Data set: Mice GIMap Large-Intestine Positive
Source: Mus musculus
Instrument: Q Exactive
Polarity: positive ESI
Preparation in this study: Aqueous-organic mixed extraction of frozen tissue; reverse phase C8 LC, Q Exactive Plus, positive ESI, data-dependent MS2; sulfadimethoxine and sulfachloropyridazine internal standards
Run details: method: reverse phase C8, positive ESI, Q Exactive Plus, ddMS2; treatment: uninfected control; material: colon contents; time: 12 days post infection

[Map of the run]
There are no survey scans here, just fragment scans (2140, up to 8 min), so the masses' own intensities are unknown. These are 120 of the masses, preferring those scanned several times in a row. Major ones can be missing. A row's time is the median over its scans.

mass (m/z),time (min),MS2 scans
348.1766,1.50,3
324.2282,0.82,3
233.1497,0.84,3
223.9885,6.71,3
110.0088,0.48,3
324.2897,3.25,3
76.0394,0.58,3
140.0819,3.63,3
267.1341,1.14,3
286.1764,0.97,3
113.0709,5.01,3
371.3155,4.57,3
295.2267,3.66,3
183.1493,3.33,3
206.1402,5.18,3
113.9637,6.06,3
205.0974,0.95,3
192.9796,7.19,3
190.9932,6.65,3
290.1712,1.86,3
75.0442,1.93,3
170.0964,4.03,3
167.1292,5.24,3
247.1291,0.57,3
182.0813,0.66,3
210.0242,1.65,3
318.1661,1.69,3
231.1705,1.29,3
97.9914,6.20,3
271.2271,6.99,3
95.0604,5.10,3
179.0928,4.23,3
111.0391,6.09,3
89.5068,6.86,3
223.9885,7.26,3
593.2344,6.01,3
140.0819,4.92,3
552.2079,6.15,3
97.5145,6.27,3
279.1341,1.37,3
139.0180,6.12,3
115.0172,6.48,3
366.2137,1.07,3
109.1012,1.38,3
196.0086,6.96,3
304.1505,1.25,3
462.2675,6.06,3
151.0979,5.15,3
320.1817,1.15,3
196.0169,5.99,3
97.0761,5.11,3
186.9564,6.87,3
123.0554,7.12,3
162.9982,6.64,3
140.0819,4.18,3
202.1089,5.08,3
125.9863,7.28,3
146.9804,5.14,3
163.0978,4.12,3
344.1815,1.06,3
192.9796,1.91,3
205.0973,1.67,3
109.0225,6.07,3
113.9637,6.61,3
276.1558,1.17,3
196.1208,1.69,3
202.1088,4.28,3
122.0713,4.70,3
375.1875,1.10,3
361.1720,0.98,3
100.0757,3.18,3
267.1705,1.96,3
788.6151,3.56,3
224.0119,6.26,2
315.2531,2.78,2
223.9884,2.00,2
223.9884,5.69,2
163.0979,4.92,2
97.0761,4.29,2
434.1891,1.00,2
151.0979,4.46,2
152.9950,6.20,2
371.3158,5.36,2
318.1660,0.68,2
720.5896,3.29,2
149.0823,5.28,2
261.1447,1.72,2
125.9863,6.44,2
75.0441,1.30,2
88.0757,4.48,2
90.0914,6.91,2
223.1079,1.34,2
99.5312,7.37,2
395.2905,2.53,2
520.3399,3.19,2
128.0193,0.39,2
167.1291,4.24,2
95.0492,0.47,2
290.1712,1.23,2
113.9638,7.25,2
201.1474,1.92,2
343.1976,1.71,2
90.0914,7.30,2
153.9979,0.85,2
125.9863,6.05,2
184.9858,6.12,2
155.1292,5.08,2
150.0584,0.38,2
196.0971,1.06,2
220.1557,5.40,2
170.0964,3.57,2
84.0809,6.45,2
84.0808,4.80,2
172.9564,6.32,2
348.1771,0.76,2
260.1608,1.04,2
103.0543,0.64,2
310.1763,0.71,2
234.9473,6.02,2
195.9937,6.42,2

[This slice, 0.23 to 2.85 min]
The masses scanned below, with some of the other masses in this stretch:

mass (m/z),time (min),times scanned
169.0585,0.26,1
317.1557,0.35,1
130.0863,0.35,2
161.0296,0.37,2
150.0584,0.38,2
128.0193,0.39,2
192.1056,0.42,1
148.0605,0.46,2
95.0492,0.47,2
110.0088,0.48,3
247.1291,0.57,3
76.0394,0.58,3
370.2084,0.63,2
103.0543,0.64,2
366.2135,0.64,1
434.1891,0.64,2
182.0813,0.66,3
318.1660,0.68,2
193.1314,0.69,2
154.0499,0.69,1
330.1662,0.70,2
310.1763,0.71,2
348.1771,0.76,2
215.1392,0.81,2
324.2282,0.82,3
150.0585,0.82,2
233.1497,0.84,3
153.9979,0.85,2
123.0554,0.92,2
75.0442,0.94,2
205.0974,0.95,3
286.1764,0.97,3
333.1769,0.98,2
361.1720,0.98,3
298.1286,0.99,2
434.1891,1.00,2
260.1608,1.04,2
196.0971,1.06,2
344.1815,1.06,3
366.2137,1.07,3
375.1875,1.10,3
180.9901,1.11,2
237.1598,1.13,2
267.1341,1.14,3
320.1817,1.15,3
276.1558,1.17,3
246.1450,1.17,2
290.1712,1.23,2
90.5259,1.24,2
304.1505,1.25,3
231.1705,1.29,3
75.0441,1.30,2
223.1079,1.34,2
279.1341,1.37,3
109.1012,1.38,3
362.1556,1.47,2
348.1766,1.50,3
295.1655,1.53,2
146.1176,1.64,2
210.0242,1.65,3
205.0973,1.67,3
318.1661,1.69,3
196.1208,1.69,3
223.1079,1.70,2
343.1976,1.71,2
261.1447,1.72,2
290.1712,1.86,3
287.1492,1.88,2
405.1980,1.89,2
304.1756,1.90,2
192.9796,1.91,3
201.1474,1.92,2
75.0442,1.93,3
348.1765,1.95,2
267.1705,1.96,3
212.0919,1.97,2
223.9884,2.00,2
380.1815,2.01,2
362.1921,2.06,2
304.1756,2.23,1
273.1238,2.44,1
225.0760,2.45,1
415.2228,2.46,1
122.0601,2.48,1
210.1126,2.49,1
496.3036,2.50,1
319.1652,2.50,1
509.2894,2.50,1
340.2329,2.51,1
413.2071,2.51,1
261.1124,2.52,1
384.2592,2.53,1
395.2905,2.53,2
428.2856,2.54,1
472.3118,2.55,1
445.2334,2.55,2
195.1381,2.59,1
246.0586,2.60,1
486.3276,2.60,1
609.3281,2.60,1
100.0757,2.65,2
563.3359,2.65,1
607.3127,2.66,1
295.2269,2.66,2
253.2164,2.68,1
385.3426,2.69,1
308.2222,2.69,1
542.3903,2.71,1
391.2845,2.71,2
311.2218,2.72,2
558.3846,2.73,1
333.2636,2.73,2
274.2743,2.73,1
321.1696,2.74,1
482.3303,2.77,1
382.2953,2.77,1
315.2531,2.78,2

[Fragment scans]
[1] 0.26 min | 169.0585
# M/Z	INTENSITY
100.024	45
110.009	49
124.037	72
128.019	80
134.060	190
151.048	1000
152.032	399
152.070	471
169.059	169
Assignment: [M+Na]+ of C5H10N2O3, probably Glutamine, NC(=O)CCC(N)C(=O)O. Estimated probability 0.89. Likely class: Carboxylic acids and derivatives.
Annotated peaks:
- 124.037 = C4H7NNaO2+
- 151.048 = C5H8N2NaO2+
- 152.032 = C5H7NNaO3+
- 169.059 = C5H10N2NaO3+ precursor
Candidates for C5H10N2O3 [M+Na]+, with the chance of each:
- Glutamine, NC(=O)CCC(N)C(=O)O 89%
- none of these 11%

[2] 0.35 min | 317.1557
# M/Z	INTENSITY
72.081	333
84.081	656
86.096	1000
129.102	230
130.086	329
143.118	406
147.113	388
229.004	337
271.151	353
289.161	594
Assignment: Mass differences fit CO to 289.161, CH2O2 to 271.151. Fragments with one fitting formula: 147.113 C6H15N2O2+, 86.096 C5H12N+, 84.081 C5H10N+, 72.081 C4H10N+. No confident formula. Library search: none.

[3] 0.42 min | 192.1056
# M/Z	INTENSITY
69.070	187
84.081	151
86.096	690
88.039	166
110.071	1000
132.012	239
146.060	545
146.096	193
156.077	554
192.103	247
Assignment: Fragments with one fitting formula: 88.039 C3H6NO2+, 86.096 C5H12N+, 84.081 C5H10N+, 69.070 C5H9+. No confident formula. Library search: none.

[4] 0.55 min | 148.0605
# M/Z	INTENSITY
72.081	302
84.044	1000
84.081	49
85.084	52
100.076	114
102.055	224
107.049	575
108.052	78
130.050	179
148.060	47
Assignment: [M+H]+ of C5H9NO4, probably glutamic acid, NC(CCC(=O)O)C(=O)O. Estimated probability 0.81. Likely class: Carboxylic acids and derivatives.
Annotated peaks:
- 84.044 = C4H6NO+
- 102.055 = C4H8NO2+
- 130.050 = C5H8NO3+
- 148.060 = C5H10NO4+ precursor
Candidates for C5H9NO4 [M+H]+, with the chance of each:
- glutamic acid, NC(CCC(=O)O)C(=O)O 81%
- none of these 19%

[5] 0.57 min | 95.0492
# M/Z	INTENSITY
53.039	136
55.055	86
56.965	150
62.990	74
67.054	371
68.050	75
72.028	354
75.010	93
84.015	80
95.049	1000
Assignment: [M+H]+ of C6H6O, probably Phenol, Oc1ccccc1.

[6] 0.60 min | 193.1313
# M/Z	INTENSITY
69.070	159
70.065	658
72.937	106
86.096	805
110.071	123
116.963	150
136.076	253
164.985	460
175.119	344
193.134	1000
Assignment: Fragments with one fitting formula: 86.096 C5H12N+, 70.065 C4H8N+, 69.070 C5H9+. No confident formula. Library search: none.

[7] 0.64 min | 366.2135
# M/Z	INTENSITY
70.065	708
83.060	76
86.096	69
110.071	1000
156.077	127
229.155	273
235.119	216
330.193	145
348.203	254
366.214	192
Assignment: Likely formula C17H27N5O4 ([M+H]+, ion C17H28N5O4+). Estimated probability 0.97.
Annotated peaks:
- 70.065 = C4H8N+
- 83.060 = C4H7N2+
- 86.096 = C5H12N+
- 110.071 = C5H8N3+
- 156.077 = C6H10N3O2+
- 229.155 = C11H21N2O3+
- 235.119 = C11H15N4O2+
- 330.193 = C17H24N5O2+
- 348.203 = C17H26N5O3+
- 366.214 = C17H28N5O4+ precursor
Candidates for C17H27N5O4 [M+H]+, with the chance of each:
- CC(C)CC(NC(=O)C1CCCN1C(=O)C(N)Cc1cnc[nH]1)C(=O)O 28%
- CCC(C)C(NC(=O)C1CCCN1C(=O)C(N)Cc1cnc[nH]1)C(=O)O 17%
- none of these 55%

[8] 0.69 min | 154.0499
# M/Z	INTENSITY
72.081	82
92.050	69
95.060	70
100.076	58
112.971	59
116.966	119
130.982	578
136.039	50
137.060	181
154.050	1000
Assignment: Likely formula C7H7NO3 ([M+H]+, ion C7H8NO3+).

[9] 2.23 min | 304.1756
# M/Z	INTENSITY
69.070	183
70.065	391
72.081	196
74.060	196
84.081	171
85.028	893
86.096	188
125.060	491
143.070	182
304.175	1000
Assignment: acylcarnitine; CAR 7:1;O2; C14H25NO6; [M+H]+. The places of the oxygens and of any double bond are not determined.
Annotated peaks:
- 69.070 = C5H9+
- 70.065 = C4H8N+
- 72.081 = C4H10N+
- 74.060 = C3H8NO+
- 84.081 = C5H10N+
- 85.028 = C4H5O2+
- 86.096 = C5H12N+
- 125.060 = C7H9O2+
- 143.070 = C7H11O3+
- 304.175 = C14H26NO6+ precursor

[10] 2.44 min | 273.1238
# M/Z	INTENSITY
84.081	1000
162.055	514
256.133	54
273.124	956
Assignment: Ion formula probably C15H17N2O3+. Estimated probability 0.64.
Annotated peaks:
- 84.081 = C5H10N+
- 162.055 = C9H8NO2+
- 273.124 = C15H17N2O3+ precursor
Candidates for C15H16N2O3 [M+H]+, with the chance of each:
- N-(2-oxochromen-6-yl)piperidine-2-carboxamide, O=C(Nc1ccc2oc(=O)ccc2c1)C1CCCCN1 7%
- 1-oxo-2-[(3S)-2-oxoazepan-3-yl]-3H-isoindole-4-carbaldehyde, O=Cc1cccc2c1CN(C1CCCCNC1=O)C2=O 4%
- 4-methyl-2-[(3S)-2-oxoazepan-3-yl]isoindole-1,3-dione, Cc1cccc2c1C(=O)N(C1CCCCNC1=O)C2=O 3%
- none of these 86%

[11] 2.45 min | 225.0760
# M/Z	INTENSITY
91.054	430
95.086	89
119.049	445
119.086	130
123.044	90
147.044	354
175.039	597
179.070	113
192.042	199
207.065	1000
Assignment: [M+H]+ of C11H12O5. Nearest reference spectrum Sinapic acid, COc1cc(C=CC(=O)O)cc(OC)c1O; the fit is partial, so an isomer is as likely. Belongs to Phenylpropanoids and polyketides > Cinnamic acids and derivatives.
Annotated peaks:
- 91.054 = C7H7+
- 119.049 = C8H7O+
- 123.044 = C7H7O2+
- 147.044 = C9H7O2+
- 175.039 = C10H7O3+
- 179.070 = C10H11O3+
- 192.042 = C10H8O4+•
- 207.065 = C11H11O4+

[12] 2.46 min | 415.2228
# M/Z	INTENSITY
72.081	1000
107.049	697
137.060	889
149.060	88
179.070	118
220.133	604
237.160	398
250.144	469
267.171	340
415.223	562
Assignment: Likely formula C23H30N2O5 ([M+H]+, ion C23H31N2O5+). Estimated probability 0.99. Likely class: Phenols.
Annotated peaks:
- 72.081 = C4H10N+
- 107.049 = C7H7O+
- 137.060 = C8H9O2+
- 149.060 = C9H9O2+
- 179.070 = C10H11O3+
- 220.133 = C13H18NO2+
- 237.160 = C13H21N2O2+
- 250.144 = C14H20NO3+
- 267.171 = C14H23N2O3+
- 415.223 = C23H31N2O5+ precursor
Candidates for C23H30N2O5 [M+H]+, with the chance of each:
- COc1cc(CCC(=O)NCCCCNC(=O)CCc2ccc(O)cc2)ccc1O (in silico) 21%
- none of these 79%

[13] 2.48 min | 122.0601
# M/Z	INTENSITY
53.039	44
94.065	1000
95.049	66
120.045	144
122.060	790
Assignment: Likely formula C7H7NO ([M+H]+, ion C7H8NO+). Estimated probability 0.96. Likely class: Benzene and substituted derivatives.
Annotated peaks:
- 53.039 = C4H5+
- 94.065 = C6H8N+
- 95.049 = C6H7O+
- 122.060 = C7H8NO+ precursor
Candidates for C7H7NO [M+H]+, with the chance of each:
- Formanilide, O=CNc1ccccc1 42%
- 4-Aminobenzaldehyde, Nc1ccc(C=O)cc1 12%
- none of these 46%

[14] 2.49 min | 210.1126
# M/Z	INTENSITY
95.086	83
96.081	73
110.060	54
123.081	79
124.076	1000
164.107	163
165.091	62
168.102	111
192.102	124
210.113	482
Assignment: Likely formula C11H15NO3 ([M+H]+, ion C11H16NO3+). Estimated probability 0.78.
Annotated peaks:
- 95.086 = C7H11+
- 96.081 = C6H10N+
- 110.060 = C6H8NO+
- 123.081 = C8H11O+
- 124.076 = C7H10NO+
- 164.107 = C10H14NO+
- 165.091 = C10H13O2+
- 168.102 = C9H14NO2+
- 192.102 = C11H14NO2+
- 210.113 = C11H16NO3+ precursor

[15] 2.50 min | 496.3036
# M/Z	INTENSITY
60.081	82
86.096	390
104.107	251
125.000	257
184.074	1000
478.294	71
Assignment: Lipid PC 15:0 (C23H46NO8P, [M+H]+); chains and positions are not fixed. Estimated probability 0.95.
Annotated peaks:
- 60.081 = C3H10N+
- 86.096 = C5H12N+
- 104.107 = C5H14NO+
- 125.000 = C2H6O4P+
- 184.074 = C5H15NO4P+
- 478.294 = C23H45NO7P+

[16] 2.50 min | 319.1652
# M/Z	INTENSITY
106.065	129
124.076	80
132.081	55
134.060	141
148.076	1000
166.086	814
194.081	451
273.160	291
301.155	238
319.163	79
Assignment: Likely formula C17H22N2O4 ([M+H]+, ion C17H23N2O4+). Estimated probability 0.92.
Annotated peaks:
- 106.065 = C7H8N+
- 124.076 = C7H10NO+
- 132.081 = C9H10N+
- 134.060 = C8H8NO+
- 148.076 = C9H10NO+
- 166.086 = C9H12NO2+
- 194.081 = C10H12NO3+
- 273.160 = C16H21N2O2+
- 301.155 = C17H21N2O3+
- 319.163 = C17H23N2O4+ precursor

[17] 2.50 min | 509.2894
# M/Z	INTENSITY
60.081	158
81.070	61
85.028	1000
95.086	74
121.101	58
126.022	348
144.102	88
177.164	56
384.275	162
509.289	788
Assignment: Likely formula C23H44N2O8S ([M+H]+, ion C23H45N2O8S+). Estimated probability 0.98. Likely class: Fatty Acyls.
Annotated peaks:
- 60.081 = C3H10N+
- 81.070 = C6H9+
- 85.028 = C4H5O2+
- 95.086 = C7H11+
- 121.101 = C9H13+
- 126.022 = C2H8NO3S+
- 144.102 = C7H14NO2+
- 177.164 = C13H21+
- 384.275 = C21H38NO5+
- 509.289 = C23H45N2O8S+ precursor
Candidates for C23H44N2O8S [M+H]+, with the chance of each:
- C[N+](C)(C)CC(CC(=O)[O-])OC(=O)CCCCCCCCCCCCC(=O)NCCS(=O)(=O)O (in silico) 22%
- none of these 78%

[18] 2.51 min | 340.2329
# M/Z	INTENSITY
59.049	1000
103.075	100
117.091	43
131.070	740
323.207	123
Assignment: Likely formula C15H30O7 ([M+NH4]+, ion C15H34NO7+). Estimated probability 1.00. Likely class: Organooxygen compounds.
Annotated peaks:
- 59.049 = C3H7O+
- 103.075 = C5H11O2+
- 117.091 = C6H13O2+
- 131.070 = C6H11O3+
- 323.207 = C15H31O7+
Candidates for C15H30O7 [M+NH4]+, with the chance of each:
- CC(O)COC(C)COC(C)COC(C)COC(C)C(=O)O (in silico) 17%
- none of these 83%

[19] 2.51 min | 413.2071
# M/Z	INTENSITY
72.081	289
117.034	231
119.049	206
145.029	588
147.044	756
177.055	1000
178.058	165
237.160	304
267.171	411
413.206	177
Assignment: Likely formula C23H28N2O5 ([M+H]+, ion C23H29N2O5+). Estimated probability 0.96. Likely class: Cinnamic acids and derivatives.
Annotated peaks:
- 72.081 = C4H10N+
- 117.034 = C8H5O+
- 119.049 = C8H7O+
- 145.029 = C9H5O2+
- 147.044 = C9H7O2+
- 177.055 = C10H9O3+
- 237.160 = C13H21N2O2+
- 267.171 = C14H23N2O3+
- 413.206 = C23H29N2O5+ precursor
Candidates for C23H28N2O5 [M+H]+, with the chance of each:
- COc1cc(C=CC(=O)NCCCCNC(=O)CCc2ccc(O)cc2)ccc1O (in silico) 16%
- none of these 84%

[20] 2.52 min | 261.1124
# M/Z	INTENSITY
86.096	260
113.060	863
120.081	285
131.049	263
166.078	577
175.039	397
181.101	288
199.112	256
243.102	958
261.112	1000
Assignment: Precursor ion composition C15H17O4+; no structure assigned.
Annotated peaks:
- 113.060 = C6H9O2+
- 131.049 = C9H7O+
- 166.078 = C13H10+•
- 175.039 = C10H7O3+
- 181.101 = C14H13+
- 199.112 = C14H15O+
- 243.102 = C15H15O3+
- 261.112 = C15H17O4+ precursor

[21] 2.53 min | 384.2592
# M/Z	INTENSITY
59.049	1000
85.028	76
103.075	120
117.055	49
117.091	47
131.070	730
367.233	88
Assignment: Likely formula C17H34O8 ([M+NH4]+, ion C17H38NO8+). Estimated probability 0.96.
Annotated peaks:
- 59.049 = C3H7O+
- 85.028 = C4H5O2+
- 103.075 = C5H11O2+
- 117.055 = C5H9O3+
- 117.091 = C6H13O2+
- 131.070 = C6H11O3+
- 367.233 = C17H35O8+

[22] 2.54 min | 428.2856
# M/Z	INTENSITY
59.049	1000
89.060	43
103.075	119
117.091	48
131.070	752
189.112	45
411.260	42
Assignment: Likely formula C19H38O9 ([M+NH4]+, ion C19H42NO9+). Estimated probability 0.84.
Annotated peaks:
- 59.049 = C3H7O+
- 89.060 = C4H9O2+
- 103.075 = C5H11O2+
- 117.091 = C6H13O2+
- 131.070 = C6H11O3+
- 189.112 = C9H17O4+
- 411.260 = C19H39O9+

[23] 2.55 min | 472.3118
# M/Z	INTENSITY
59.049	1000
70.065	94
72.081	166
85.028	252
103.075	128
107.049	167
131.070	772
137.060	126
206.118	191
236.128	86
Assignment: Candidate ion formulas, none certain: C21H46NO10+, score 0.55. Under C21H46NO10+: assigned product ions: 236.128 C13H18NO3+, 206.118 C12H16NO2+, 137.060 C8H9O2+, 131.070 C6H11O3+, 107.049 C7H7O+, 103.075 C5H11O2+, 85.028 C4H5O2+, 59.049 C3H7O+. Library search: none.

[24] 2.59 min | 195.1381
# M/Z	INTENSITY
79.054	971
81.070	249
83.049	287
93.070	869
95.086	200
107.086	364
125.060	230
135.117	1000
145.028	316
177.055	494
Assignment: The ion is C12H19O2+. Estimated probability 1.00.
Annotated peaks:
- 79.054 = C6H7+
- 81.070 = C6H9+
- 83.049 = C5H7O+
- 93.070 = C7H9+
- 95.086 = C7H11+
- 107.086 = C8H11+
- 125.060 = C7H9O2+
- 135.117 = C10H15+

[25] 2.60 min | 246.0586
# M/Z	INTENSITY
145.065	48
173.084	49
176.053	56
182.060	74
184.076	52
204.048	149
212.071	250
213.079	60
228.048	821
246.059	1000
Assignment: Likely formula C13H11NO2S ([M+H]+, ion C13H12NO2S+). Estimated probability 0.99.
Annotated peaks:
- 145.065 = C10H9O+
- 176.053 = C10H10NS+
- 182.060 = C12H8NO+
- 184.076 = C12H10NO+
- 204.048 = C11H10NOS+
- 212.071 = C13H10NO2+
- 228.048 = C13H10NOS+
- 246.059 = C13H12NO2S+ precursor

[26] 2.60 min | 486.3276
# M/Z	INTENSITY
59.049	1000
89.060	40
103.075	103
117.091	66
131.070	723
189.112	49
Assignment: Candidate ion formulas, none certain: C22H48NO10+, score 0.68. If right, neutral C22H44O10, [M+NH4]+. Under C22H48NO10+: assigned ions: 189.112 C9H17O4+, 131.070 C6H11O3+, 117.091 C6H13O2+, 103.075 C5H11O2+, 89.060 C4H9O2+, 59.049 C3H7O+. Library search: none.

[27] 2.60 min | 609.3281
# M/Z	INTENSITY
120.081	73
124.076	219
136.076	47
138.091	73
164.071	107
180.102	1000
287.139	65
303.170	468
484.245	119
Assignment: Likely formula C33H44N4O7 ([M+H]+, ion C33H45N4O7+). Estimated probability 0.95. Likely class: Tetrapyrroles and derivatives.
Annotated peaks:
- 120.081 = C8H10N+
- 124.076 = C7H10NO+
- 136.076 = C8H10NO+
- 138.091 = C8H12NO+
- 164.071 = C9H10NO2+
- 180.102 = C10H14NO2+
- 287.139 = C16H19N2O3+
- 303.170 = C17H23N2O3+
- 484.245 = C26H34N3O6+

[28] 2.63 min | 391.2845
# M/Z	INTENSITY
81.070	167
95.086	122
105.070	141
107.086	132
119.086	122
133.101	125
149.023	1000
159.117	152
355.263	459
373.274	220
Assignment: The ion is C24H39O4+. Estimated probability 1.00. Likely class: Steroids and steroid derivatives.
Annotated peaks:
- 81.070 = C6H9+
- 95.086 = C7H11+
- 105.070 = C8H9+
- 107.086 = C8H11+
- 119.086 = C9H11+
- 133.101 = C10H13+
- 149.023 = C8H5O3+
- 159.117 = C12H15+
- 355.263 = C24H35O2+
- 373.274 = C24H37O3+

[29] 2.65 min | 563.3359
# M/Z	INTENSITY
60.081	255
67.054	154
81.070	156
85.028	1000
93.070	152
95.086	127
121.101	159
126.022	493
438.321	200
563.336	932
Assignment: Likely formula C27H50N2O8S ([M+H]+, ion C27H51N2O8S+). Estimated probability 0.93.
Annotated peaks:
- 60.081 = C3H10N+
- 67.054 = C5H7+
- 81.070 = C6H9+
- 85.028 = C4H5O2+
- 93.070 = C7H9+
- 95.086 = C7H11+
- 121.101 = C9H13+
- 126.022 = C2H8NO3S+
- 438.321 = C25H44NO5+
- 563.336 = C27H51N2O8S+ precursor
Candidates for C27H50N2O8S [M+H]+, with the chance of each:
- C[N+](C)(C)CC(CC(=O)[O-])OC(=O)CCCCCCCC=CCCCCCCCC(=O)NCCS(=O)(=O)O (in silico) 19%
- none of these 81%

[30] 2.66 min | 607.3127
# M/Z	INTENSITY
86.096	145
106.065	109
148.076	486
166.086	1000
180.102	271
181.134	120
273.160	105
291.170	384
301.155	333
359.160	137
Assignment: Likely formula C33H42N4O7 ([M+H]+, ion C33H43N4O7+). Estimated probability 0.92. Likely class: Tetrapyrroles and derivatives.
Annotated peaks:
- 86.096 = C5H12N+
- 106.065 = C7H8N+
- 148.076 = C9H10NO+
- 166.086 = C9H12NO2+
- 180.102 = C10H14NO2+
- 181.134 = C10H17N2O+
- 273.160 = C16H21N2O2+
- 291.170 = C16H23N2O3+
- 301.155 = C17H21N2O3+
- 359.160 = C19H23N2O5+

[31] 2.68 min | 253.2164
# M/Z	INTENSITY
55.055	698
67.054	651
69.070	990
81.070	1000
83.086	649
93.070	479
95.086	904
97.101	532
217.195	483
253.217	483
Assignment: The ion is C16H29O2+. Estimated probability 1.00. Likely class: Fatty Acyls.
Annotated peaks:
- 55.055 = C4H7+
- 67.054 = C5H7+
- 69.070 = C5H9+
- 81.070 = C6H9+
- 83.086 = C6H11+
- 93.070 = C7H9+
- 95.086 = C7H11+
- 97.101 = C7H13+
- 217.195 = C16H25+
- 253.217 = C16H29O2+ precursor

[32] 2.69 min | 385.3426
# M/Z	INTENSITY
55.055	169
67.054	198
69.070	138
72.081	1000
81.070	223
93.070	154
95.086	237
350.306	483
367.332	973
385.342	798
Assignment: Likely formula C22H44N2O3 ([M+H]+, ion C22H45N2O3+). Estimated probability 0.98. Likely class: Fatty Acyls.
Annotated peaks:
- 55.055 = C4H7+
- 67.054 = C5H7+
- 69.070 = C5H9+
- 72.081 = C4H10N+
- 81.070 = C6H9+
- 93.070 = C7H9+
- 95.086 = C7H11+
- 350.306 = C22H40NO2+
- 367.332 = C22H43N2O2+
- 385.342 = C22H45N2O3+ precursor

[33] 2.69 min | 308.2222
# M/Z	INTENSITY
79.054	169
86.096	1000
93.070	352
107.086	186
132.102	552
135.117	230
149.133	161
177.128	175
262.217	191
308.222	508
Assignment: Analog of JA-L-Ile (CCC=CCC1C(=O)CCC1CC(=O)NC(C(=O)O)C(C)CC); mass difference -15.9949, -O. (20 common, 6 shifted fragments) Ion C18H30NO3+, neutral C18H29NO3. Suggests one oxygen fewer (a deoxy form). The formula is firmer than the structure.
Annotated peaks:
- 79.054 = C6H7+
- 86.096 = C5H12N+
- 93.070 = C7H9+
- 107.086 = C8H11+
- 132.102 = C6H14NO2+
- 135.117 = C10H15+
- 149.133 = C11H17+
- 177.128 = C12H17O+
- 262.217 = C17H28NO+
- 308.222 = C18H30NO3+ precursor

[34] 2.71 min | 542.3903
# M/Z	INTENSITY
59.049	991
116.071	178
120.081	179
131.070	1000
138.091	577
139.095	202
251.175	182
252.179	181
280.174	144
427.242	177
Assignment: The ion is C26H56NO10+. Estimated probability 0.91.
Annotated peaks:
- 59.049 = C3H7O+
- 131.070 = C6H11O3+

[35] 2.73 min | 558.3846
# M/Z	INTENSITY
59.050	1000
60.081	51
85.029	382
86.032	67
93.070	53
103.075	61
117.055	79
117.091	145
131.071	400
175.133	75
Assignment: Likely formula C26H52O11 ([M+NH4]+, ion C26H56NO11+). A better scan would help confirm this. Estimated probability 0.80.
Annotated peaks:
- 59.050 = C3H7O+
- 85.029 = C4H5O2+
- 93.070 = C7H9+
- 103.075 = C5H11O2+
- 117.055 = C5H9O3+
- 117.091 = C6H13O2+
- 131.071 = C6H11O3+
- 175.133 = C9H19O3+

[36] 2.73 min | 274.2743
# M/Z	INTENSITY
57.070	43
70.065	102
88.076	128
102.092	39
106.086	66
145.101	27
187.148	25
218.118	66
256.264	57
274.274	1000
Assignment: The ion is C16H36NO2+. Estimated probability 1.00.
Annotated peaks:
- 57.070 = C4H9+
- 256.264 = C16H34NO+
- 274.274 = C16H36NO2+ precursor

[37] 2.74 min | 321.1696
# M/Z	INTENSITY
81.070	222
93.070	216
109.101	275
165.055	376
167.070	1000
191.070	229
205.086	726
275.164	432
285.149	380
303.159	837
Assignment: The ion is C18H25O5+. Estimated probability 0.93.
Annotated peaks:
- 81.070 = C6H9+
- 93.070 = C7H9+
- 109.101 = C8H13+
- 165.055 = C9H9O3+
- 167.070 = C9H11O3+
- 191.070 = C11H11O3+
- 205.086 = C12H13O3+
- 275.164 = C17H23O3+
- 285.149 = C18H21O3+
- 303.159 = C18H23O4+

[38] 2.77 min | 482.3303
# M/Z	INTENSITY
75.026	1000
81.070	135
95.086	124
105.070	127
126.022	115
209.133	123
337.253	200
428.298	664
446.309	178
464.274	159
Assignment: Likely formula C27H47NO4S ([M+H]+, ion C27H48NO4S+). Estimated probability 0.97. Likely class: Steroids and steroid derivatives.
Annotated peaks:
- 75.026 = C3H7S+
- 81.070 = C6H9+
- 95.086 = C7H11+
- 105.070 = C8H9+
- 126.022 = C2H8NO3S+
- 209.133 = C16H17+
- 337.253 = C24H33O+
- 428.298 = C27H42NOS+
- 446.309 = C27H44NO2S+
Candidates for C27H47NO4S [M+H]+, with the chance of each:
- CSCCNC(=O)CCC(C)C1CCC2C3C(O)CC4CC(O)CCC4(C)C3CC(O)C12C 45%
- CSCCNC(=O)CCC(C)C1CCC2C3C(O)C(O)C4CC(O)CCC4(C)C3CCC12C 14%
- CSCCNC(=O)CCC(C)C1C(O)CC2C3C(O)CC4CC(O)CCC4(C)C3CCC21C (in silico) 3%
- none of these 38%

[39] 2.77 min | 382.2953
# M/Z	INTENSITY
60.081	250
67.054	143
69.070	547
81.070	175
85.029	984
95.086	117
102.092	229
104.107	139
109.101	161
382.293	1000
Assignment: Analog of CAR 18:2; mass difference -42.0470, -C3H6. (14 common, 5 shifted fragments) That gives C22H39NO4 ([M+H]+). The formula is firmer than the structure.
Annotated peaks:
- 60.081 = C3H10N+
- 67.054 = C5H7+
- 69.070 = C5H9+
- 81.070 = C6H9+
- 85.029 = C4H5O2+
- 95.086 = C7H11+
- 109.101 = C8H13+
- 382.293 = C22H40NO4+ precursor

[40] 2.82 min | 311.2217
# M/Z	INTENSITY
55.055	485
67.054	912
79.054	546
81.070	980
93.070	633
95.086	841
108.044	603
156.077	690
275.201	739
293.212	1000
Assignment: The ion is C18H31O4+. Estimated probability 1.00.
Annotated peaks:
- 55.055 = C4H7+
- 67.054 = C5H7+
- 79.054 = C6H7+
- 81.070 = C6H9+
- 93.070 = C7H9+
- 95.086 = C7H11+
- 275.201 = C18H27O2+
- 293.212 = C18H29O3+

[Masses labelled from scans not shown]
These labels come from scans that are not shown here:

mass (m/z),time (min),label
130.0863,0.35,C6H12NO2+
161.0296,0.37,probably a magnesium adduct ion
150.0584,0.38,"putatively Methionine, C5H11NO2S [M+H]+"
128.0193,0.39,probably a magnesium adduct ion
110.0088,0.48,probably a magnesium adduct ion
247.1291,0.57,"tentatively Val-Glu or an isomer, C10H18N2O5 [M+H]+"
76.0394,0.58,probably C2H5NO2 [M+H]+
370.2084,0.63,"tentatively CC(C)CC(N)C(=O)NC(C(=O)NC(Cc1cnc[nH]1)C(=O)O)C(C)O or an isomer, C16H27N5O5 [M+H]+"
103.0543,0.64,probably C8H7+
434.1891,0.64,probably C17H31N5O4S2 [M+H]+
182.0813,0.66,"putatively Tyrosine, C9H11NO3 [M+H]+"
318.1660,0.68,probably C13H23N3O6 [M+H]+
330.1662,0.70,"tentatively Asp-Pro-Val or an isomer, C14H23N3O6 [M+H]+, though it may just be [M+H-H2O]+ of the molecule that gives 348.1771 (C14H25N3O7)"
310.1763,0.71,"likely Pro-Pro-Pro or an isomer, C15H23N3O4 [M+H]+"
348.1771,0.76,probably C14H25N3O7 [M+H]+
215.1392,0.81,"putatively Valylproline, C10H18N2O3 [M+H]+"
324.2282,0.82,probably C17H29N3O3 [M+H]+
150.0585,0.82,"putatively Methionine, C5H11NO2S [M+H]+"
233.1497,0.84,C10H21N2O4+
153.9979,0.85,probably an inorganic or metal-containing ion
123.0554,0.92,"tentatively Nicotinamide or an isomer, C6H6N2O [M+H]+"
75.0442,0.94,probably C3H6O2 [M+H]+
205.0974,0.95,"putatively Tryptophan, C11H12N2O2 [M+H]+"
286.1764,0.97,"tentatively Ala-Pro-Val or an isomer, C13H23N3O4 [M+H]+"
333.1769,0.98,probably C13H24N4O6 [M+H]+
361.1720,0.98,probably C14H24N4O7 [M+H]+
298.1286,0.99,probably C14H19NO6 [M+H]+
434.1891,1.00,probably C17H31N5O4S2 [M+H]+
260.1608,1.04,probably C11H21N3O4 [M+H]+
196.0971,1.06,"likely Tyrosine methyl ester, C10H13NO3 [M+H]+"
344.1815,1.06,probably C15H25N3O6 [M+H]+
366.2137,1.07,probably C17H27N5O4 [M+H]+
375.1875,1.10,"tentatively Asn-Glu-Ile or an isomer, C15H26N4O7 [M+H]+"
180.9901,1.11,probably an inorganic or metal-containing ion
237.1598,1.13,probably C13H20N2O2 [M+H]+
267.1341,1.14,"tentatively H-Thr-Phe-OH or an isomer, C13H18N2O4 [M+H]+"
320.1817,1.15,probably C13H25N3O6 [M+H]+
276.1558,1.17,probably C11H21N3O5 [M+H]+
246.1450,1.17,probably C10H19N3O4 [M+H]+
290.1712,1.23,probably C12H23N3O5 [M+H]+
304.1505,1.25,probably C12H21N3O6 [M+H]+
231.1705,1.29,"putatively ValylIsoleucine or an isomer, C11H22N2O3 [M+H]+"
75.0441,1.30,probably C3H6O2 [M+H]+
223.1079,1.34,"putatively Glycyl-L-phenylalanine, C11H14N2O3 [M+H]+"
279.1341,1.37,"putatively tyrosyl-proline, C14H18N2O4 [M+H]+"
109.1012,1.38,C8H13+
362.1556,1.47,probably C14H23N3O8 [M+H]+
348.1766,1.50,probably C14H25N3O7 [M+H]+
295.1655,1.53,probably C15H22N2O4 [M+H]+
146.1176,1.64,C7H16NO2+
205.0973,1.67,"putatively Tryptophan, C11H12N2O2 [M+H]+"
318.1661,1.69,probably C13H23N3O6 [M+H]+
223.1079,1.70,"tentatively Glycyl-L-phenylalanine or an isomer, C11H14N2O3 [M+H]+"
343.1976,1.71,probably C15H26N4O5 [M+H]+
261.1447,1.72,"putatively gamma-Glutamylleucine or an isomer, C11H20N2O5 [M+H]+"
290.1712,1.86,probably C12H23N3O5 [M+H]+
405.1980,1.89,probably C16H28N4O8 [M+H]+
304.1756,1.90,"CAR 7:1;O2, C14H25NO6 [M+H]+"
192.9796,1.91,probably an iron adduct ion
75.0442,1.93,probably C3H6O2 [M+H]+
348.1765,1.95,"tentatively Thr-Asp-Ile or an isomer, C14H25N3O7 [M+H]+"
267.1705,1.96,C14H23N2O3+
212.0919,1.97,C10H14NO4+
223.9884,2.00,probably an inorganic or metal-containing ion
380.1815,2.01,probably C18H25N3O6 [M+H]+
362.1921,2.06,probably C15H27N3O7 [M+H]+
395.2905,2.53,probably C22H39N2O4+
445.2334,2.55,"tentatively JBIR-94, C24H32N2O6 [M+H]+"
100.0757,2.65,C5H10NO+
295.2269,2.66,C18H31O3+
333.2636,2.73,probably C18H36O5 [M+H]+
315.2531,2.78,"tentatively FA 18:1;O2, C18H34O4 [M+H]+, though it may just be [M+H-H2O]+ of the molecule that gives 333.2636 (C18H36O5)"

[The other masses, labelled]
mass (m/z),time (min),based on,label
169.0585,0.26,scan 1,"likely Glutamine, C5H10N2O3 [M+Na]+"
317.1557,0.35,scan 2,not assigned
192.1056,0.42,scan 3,not assigned
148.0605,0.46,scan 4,"likely glutamic acid, C5H9NO4 [M+H]+"
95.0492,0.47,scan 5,"likely Phenol, C6H6O [M+H]+"
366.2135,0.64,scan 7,probably C17H27N5O4 [M+H]+
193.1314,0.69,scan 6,not assigned
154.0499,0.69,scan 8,probably C7H7NO3 [M+H]+
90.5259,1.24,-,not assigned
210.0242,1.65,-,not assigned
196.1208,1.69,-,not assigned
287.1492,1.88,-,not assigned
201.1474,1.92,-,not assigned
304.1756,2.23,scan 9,"CAR 7:1;O2, C14H25NO6 [M+H]+"
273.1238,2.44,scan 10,tentatively C15H17N2O3+
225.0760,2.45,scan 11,"tentatively Sinapic acid or an isomer, C11H12O5 [M+H]+"
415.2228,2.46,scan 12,probably C23H30N2O5 [M+H]+
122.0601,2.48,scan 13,probably C7H7NO [M+H]+
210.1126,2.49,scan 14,probably C11H15NO3 [M+H]+
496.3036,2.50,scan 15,"PC 15:0, C23H46NO8P [M+H]+"
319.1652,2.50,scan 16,probably C17H22N2O4 [M+H]+
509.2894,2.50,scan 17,probably C23H44N2O8S [M+H]+
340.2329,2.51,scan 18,probably C15H30O7 [M+NH4]+
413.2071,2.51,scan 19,probably C23H28N2O5 [M+H]+
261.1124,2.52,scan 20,C15H17O4+
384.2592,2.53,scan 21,probably C17H34O8 [M+NH4]+
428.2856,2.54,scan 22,probably C19H38O9 [M+NH4]+
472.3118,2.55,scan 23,not assigned
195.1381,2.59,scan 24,C12H19O2+
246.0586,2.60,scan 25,probably C13H11NO2S [M+H]+
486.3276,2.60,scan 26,not assigned
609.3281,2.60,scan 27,probably C33H44N4O7 [M+H]+
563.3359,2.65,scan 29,probably C27H50N2O8S [M+H]+
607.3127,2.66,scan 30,probably C33H42N4O7 [M+H]+
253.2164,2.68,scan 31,C16H29O2+
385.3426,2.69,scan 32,probably C22H44N2O3 [M+H]+
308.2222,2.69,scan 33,C18H30NO3+
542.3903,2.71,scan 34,C26H56NO10+
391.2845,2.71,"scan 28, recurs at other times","C24H39O4+ (perhaps background, or a peak's tail)"
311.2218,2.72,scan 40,C18H31O4+
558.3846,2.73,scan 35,probably C26H52O11 [M+NH4]+
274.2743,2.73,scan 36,C16H36NO2+
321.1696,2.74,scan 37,C18H25O5+
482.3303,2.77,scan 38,probably C27H47NO4S [M+H]+
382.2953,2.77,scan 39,probably C22H39NO4 [M+H]+